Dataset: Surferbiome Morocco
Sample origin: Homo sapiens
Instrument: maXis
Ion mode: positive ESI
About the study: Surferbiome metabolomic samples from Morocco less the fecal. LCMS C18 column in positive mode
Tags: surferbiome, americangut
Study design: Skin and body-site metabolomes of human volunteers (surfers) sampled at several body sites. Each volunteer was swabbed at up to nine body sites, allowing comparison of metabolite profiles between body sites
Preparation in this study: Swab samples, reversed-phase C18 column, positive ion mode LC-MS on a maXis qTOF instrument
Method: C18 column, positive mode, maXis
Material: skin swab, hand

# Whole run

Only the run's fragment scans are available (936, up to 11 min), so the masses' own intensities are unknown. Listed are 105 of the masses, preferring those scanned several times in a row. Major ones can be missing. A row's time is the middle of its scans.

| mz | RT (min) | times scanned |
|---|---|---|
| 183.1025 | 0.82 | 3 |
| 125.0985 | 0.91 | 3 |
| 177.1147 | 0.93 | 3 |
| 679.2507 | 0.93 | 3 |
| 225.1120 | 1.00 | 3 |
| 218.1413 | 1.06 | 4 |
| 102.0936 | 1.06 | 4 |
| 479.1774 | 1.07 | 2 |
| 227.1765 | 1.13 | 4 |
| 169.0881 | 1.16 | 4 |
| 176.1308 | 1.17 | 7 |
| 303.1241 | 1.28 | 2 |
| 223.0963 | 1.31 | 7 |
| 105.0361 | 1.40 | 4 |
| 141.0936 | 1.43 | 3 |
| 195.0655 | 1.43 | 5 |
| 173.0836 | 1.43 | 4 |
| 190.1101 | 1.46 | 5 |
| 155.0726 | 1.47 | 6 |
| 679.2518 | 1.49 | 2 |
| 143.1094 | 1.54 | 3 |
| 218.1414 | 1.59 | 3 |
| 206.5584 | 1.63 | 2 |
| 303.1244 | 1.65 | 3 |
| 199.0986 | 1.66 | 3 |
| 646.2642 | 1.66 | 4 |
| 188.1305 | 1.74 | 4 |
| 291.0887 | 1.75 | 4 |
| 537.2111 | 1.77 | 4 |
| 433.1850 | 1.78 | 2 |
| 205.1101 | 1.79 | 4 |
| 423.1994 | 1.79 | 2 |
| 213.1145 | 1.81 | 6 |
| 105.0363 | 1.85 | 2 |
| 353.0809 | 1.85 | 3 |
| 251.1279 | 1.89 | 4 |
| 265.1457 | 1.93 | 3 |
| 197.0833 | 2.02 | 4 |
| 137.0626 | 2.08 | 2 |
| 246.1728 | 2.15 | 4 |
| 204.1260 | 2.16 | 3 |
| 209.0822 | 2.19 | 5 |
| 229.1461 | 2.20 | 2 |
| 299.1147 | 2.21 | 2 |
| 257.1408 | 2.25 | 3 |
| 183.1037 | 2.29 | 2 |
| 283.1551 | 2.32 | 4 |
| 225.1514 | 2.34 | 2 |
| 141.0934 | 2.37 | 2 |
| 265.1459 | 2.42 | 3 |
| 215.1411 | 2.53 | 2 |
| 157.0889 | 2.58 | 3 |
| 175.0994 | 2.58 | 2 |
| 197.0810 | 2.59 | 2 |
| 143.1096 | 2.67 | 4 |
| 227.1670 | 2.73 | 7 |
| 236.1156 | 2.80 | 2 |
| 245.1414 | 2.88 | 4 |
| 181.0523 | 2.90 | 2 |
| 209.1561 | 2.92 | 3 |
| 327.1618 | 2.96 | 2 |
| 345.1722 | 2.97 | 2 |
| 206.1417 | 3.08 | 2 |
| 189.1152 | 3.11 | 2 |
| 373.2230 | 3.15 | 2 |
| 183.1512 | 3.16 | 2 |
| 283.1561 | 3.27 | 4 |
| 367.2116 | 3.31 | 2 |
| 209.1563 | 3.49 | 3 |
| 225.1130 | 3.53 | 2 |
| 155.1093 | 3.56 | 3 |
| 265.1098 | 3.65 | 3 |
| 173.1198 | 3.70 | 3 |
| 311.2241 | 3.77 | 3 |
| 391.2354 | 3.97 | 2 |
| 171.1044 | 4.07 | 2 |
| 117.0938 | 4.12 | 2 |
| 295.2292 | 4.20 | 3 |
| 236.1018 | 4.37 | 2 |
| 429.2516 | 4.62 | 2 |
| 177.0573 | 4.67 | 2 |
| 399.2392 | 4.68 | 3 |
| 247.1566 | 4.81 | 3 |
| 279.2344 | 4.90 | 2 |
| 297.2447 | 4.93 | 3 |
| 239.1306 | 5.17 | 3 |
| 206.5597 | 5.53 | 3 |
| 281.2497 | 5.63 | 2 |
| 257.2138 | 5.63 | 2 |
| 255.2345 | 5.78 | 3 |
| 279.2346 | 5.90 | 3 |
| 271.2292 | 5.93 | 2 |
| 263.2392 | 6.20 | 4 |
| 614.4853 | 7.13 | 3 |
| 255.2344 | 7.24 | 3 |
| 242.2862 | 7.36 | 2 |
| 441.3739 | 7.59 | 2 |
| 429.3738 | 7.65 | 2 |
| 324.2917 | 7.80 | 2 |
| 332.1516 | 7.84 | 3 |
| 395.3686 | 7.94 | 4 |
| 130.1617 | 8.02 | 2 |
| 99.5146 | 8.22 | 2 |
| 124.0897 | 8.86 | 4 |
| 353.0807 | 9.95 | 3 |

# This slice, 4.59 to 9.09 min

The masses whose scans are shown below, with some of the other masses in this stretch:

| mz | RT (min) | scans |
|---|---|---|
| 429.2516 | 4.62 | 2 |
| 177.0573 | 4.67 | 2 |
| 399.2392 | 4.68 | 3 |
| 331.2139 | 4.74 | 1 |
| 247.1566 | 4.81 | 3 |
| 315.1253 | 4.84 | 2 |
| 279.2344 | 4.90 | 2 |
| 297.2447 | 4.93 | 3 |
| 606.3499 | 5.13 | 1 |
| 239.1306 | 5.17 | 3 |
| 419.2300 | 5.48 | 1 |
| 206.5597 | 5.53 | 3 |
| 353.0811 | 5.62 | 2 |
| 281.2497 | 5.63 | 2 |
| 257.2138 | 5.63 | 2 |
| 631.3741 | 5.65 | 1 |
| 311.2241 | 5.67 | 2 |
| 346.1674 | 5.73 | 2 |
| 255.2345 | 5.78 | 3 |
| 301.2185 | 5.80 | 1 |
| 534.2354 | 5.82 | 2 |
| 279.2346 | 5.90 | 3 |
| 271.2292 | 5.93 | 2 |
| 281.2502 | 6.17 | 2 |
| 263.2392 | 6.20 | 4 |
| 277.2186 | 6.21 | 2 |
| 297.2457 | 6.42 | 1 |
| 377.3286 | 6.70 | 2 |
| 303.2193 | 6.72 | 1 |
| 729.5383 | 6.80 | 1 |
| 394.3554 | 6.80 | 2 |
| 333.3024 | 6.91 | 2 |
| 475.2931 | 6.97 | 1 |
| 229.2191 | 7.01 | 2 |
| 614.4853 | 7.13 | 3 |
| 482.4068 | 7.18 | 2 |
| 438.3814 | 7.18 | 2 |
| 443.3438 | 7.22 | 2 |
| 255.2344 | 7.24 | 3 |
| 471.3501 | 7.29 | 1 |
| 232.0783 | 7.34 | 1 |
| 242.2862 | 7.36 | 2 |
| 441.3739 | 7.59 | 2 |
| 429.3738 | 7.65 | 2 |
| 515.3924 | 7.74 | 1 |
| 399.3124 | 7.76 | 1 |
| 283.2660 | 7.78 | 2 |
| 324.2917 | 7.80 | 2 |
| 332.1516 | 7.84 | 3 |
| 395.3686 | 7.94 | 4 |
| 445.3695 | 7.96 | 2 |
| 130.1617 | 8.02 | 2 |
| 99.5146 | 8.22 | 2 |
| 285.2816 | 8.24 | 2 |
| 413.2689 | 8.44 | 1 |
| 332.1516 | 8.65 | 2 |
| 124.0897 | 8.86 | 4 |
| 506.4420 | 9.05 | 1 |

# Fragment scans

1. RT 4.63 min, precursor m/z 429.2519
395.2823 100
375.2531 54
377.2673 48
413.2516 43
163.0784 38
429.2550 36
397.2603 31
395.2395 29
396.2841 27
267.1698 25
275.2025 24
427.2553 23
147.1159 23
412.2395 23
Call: Ion formula probably C22H37O8+. Another ion of the same compound would help confirm this. Some main peaks are unassigned, so the spectrum may be mixed.

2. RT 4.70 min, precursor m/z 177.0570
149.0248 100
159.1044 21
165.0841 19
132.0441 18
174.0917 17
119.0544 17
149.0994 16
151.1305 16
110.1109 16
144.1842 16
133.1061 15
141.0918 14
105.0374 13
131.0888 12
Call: Composition C10H9O3+; not identified further. A better scan would help confirm this. Some main peaks are unassigned, so the spectrum may be mixed.

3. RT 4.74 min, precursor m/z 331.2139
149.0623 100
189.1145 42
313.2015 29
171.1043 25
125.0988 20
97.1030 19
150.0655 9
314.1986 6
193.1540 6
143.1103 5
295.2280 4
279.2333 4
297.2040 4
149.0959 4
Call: Ion formula probably C17H31O6+. (p = 0.70).
Peaks:
97.1030 C7H13+
125.0988 C8H13O+
149.0623 C9H9O2+
149.0959 C10H13O+
171.1043 C9H15O3+
189.1145 C9H17O4+
313.2015 C17H29O5+ loss of H2O
Structure candidates for C17H30O6 [M+H]+, most likely first:
O=C(O)CCCCCCCOC(=O)CCCCCCCC(=O)O (in silico) (0.10)
something else (0.90)

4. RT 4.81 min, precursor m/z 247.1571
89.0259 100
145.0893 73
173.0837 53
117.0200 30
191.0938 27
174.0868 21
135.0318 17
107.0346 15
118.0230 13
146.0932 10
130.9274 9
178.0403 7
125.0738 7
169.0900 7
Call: Composition C12H23O5+; not identified further. A better scan would help confirm this. Some main peaks are unassigned, so the spectrum may be mixed.

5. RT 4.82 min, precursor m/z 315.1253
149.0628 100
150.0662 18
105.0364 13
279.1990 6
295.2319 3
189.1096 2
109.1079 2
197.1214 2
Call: Ion formula probably C18H19O5+. A better scan would help confirm this. Some main peaks are unassigned, so the spectrum may be mixed.

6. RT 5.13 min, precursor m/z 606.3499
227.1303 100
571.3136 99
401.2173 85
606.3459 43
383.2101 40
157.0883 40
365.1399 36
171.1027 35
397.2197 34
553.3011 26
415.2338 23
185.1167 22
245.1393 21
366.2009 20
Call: Ion formula probably C29H52NO12+.
Peaks:
157.0883 C8H13O3+
171.1027 C9H15O3+
227.1303 C12H19O4+
245.1393 C12H21O5+
383.2101 C20H31O7+
401.2173 C20H33O8+
415.2338 C21H35O8+
553.3011 C29H45O10+ loss of 2 H2O + NH3
571.3136 C29H47O11+ loss of H2O + NH3

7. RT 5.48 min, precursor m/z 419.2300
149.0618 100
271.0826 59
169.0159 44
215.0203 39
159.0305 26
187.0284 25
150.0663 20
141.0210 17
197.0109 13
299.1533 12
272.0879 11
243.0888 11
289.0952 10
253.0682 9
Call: Likely formula C20H34O9 ([M+H]+, ion C20H35O9+). (p = 0.90). Class: Carboxylic acids and derivatives.
Peaks:
141.0210 C6H5O4+
149.0618 C9H9O2+
159.0305 C6H7O5+
169.0159 C7H5O5+
197.0109 C8H5O6+
215.0203 C8H7O7+
243.0888 C11H15O6+
289.0952 C12H17O8+
299.1533 C15H23O6+

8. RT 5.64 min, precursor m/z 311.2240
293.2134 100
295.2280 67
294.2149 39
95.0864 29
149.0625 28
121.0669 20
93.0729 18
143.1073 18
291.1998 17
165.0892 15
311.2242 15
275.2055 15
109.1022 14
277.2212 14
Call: Composition C18H31O4+; not identified further. (p = 0.95).
Peaks:
95.0864 C7H11+
109.1022 C8H13+
121.0669 C8H9O+
143.1073 C8H15O2+
149.0625 C9H9O2+
275.2055 C18H27O2+ loss of 2 H2O
293.2134 C18H29O3+ loss of H2O
311.2242 precursor

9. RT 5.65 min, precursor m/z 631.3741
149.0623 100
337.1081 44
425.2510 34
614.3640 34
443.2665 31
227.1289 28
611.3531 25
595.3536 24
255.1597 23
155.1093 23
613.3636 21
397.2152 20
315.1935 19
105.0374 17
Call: Precursor loses H2O to 613.3636, 2 H2O to 595.3536. Fragments with one fitting formula: 155.1093 C9H15O2+. Candidate ion formulas, none certain: C38H51N2O6+ 0.14; C33H51N4O8+ 0.09.

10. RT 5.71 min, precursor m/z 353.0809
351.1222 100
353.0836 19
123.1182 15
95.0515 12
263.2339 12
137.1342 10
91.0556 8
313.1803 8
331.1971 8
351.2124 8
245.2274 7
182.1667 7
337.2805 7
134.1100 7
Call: Fragments with one fitting formula: 137.1342 C10H17+, 123.1182 C9H15+, 95.0515 C6H7O+, 91.0556 C7H7+.

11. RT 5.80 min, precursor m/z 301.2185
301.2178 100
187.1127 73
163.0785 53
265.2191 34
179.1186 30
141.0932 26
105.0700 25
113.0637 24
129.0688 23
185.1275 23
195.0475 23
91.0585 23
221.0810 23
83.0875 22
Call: Ion formula probably C20H29O2+. Some main peaks are unassigned, so the spectrum may be mixed.

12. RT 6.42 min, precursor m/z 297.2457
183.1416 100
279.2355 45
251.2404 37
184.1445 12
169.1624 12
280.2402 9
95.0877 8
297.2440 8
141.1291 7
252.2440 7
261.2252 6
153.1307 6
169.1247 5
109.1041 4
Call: Likely formula C18H32O3 ([M+H]+, ion C18H33O3+). Some main peaks are unassigned, so the spectrum may be mixed.

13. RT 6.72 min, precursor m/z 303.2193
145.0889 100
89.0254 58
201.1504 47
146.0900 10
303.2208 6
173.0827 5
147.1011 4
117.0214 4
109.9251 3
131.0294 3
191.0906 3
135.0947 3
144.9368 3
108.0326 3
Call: Likely formula C16H30O5 ([M+H]+, ion C16H31O5+). (p = 0.95). Class: Fatty Acyls.
Peaks:
89.0254 C3H5O3+
145.0889 C7H13O3+
173.0827 C8H13O4+
201.1504 C11H21O3+
303.2208 precursor
Structure candidates for C16H30O5 [M+H]+, most likely first:
dibutyl 2-butoxybutanedioate, CCCCOC(=O)CC(OCCCC)C(=O)OCCCC (0.50)
bis(2-methylpropyl) 2-(2-methylpropoxy)butanedioate, CC(C)COC(=O)CC(OCC(C)C)C(=O)OCC(C)C (0.15)
something else (0.35)

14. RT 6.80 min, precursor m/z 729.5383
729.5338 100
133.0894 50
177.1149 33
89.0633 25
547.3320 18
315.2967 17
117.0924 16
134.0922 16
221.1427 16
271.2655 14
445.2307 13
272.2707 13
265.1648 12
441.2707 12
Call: Ion formula probably C37H77O13+. A better scan would help confirm this.

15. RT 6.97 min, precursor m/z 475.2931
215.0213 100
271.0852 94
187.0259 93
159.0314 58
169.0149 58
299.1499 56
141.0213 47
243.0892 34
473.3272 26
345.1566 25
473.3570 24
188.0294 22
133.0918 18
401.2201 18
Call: Likely formula C24H42O9 ([M+H]+, ion C24H43O9+). (p = 0.91). Class: Carboxylic acids and derivatives.
Peaks:
159.0314 C6H7O5+
169.0149 C7H5O5+
187.0259 C7H7O6+
215.0213 C8H7O7+
243.0892 C11H15O6+
299.1499 C15H23O6+
345.1566 C16H25O8+
401.2201 C20H33O8+ loss of C4H10O
Structure candidates for C24H42O9 [M+H]+, most likely first:
CCCCOC(=O)CC(C(=O)OCCCC)C(C(=O)OCCCC)C(O)C(=O)OCCCC (in silico) (0.15)
something else (0.85)

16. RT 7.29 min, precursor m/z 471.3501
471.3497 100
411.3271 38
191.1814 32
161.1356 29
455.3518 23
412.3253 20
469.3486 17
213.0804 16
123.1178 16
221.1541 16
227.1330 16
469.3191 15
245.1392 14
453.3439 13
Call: Ion formula probably C30H47O4+.

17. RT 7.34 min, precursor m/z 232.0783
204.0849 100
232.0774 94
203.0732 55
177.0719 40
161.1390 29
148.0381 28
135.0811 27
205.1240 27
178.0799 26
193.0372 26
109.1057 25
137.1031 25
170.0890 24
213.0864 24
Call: Ion formula probably C16H10NO+. Another ion of the same compound would help confirm this.

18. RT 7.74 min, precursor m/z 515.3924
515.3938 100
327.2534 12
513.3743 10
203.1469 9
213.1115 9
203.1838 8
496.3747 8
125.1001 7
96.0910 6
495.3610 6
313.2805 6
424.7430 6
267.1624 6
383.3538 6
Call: Ion formula probably C27H56NaO7+. Another ion of the same compound would help confirm this.

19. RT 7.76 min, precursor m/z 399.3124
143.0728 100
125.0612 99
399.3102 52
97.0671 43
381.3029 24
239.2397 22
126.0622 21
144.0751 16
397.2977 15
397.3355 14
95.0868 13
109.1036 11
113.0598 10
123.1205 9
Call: Likely formula C23H42O5 ([M+H]+, ion C23H43O5+). (p = 0.81).
Peaks:
95.0868 C7H11+
97.0671 C6H9O+
109.1036 C8H13+
113.0598 C6H9O2+
125.0612 C7H9O2+
143.0728 C7H11O3+
239.2397 C16H31O+
381.3029 C23H41O4+ loss of H2O
399.3102 precursor

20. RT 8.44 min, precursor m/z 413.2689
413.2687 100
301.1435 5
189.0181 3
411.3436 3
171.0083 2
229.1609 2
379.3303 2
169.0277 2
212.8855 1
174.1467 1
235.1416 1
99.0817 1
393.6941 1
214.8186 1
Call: Ion formula probably C24H38NaO4+.

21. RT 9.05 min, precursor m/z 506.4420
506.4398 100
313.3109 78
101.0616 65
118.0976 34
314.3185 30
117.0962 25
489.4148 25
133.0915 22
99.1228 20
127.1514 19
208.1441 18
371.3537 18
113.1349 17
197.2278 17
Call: Precursor loses NH3 to 489.4148. Fragments with one fitting formula: 118.0976 C4H12N3O+, 113.1349 C8H17+.

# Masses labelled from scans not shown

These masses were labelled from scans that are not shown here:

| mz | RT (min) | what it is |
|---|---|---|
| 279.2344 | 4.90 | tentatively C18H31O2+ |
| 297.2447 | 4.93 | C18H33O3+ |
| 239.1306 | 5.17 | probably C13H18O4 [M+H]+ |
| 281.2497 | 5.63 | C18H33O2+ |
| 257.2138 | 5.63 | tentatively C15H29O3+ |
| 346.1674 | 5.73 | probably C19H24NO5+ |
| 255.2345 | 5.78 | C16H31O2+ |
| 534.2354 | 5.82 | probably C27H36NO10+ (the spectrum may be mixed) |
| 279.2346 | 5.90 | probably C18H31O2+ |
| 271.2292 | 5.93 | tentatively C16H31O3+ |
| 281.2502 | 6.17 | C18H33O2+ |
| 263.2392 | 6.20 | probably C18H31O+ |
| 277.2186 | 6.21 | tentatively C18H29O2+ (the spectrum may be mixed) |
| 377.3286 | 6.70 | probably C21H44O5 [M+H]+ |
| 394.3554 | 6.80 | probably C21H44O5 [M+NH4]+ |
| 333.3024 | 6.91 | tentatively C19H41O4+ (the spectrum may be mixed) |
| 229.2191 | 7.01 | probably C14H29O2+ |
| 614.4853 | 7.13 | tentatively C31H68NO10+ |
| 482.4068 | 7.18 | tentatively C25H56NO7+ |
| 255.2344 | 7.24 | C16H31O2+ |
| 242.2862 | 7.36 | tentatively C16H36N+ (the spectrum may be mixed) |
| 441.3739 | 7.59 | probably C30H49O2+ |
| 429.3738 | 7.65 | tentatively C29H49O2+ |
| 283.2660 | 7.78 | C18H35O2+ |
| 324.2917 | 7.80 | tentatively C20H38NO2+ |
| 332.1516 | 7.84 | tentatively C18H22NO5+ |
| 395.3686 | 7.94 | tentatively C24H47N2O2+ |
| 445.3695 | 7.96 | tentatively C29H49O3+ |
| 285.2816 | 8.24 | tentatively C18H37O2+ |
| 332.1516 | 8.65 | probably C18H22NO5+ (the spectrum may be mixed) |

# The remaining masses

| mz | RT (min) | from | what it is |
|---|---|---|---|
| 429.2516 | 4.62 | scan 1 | tentatively C22H37O8+ (the spectrum may be mixed) |
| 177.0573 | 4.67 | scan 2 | probably C10H9O3+ (the spectrum may be mixed) |
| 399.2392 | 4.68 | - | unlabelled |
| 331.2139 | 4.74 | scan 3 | tentatively C17H31O6+ |
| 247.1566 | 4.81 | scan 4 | probably C12H23O5+ (the spectrum may be mixed) |
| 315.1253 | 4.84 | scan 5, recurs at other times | tentatively C18H19O5+ (the spectrum may be mixed) (perhaps background, or a peak's tail) |
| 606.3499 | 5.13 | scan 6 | tentatively C29H52NO12+ |
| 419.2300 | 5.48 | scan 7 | probably C20H34O9 [M+H]+ |
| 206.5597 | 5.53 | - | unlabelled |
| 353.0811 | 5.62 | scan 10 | unlabelled |
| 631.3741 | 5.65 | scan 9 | unlabelled |
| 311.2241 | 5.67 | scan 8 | C18H31O4+ |
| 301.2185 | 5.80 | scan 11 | tentatively C20H29O2+ (the spectrum may be mixed) |
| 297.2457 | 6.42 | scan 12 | probably C18H32O3 [M+H]+ (the spectrum may be mixed) |
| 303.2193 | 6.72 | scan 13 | probably C16H30O5 [M+H]+ |
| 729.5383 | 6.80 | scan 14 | tentatively C37H77O13+ |
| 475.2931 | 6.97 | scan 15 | probably C24H42O9 [M+H]+ |
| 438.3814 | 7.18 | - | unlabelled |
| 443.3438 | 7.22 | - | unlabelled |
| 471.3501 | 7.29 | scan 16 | tentatively C30H47O4+ |
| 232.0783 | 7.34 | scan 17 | tentatively C16H10NO+ |
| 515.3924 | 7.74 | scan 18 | tentatively C27H56NaO7+ |
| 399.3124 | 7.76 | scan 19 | probably C23H42O5 [M+H]+ |
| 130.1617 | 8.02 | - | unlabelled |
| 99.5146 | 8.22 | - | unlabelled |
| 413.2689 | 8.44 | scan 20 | tentatively C24H38NaO4+ |
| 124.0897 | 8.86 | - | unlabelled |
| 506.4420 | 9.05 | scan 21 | unlabelled |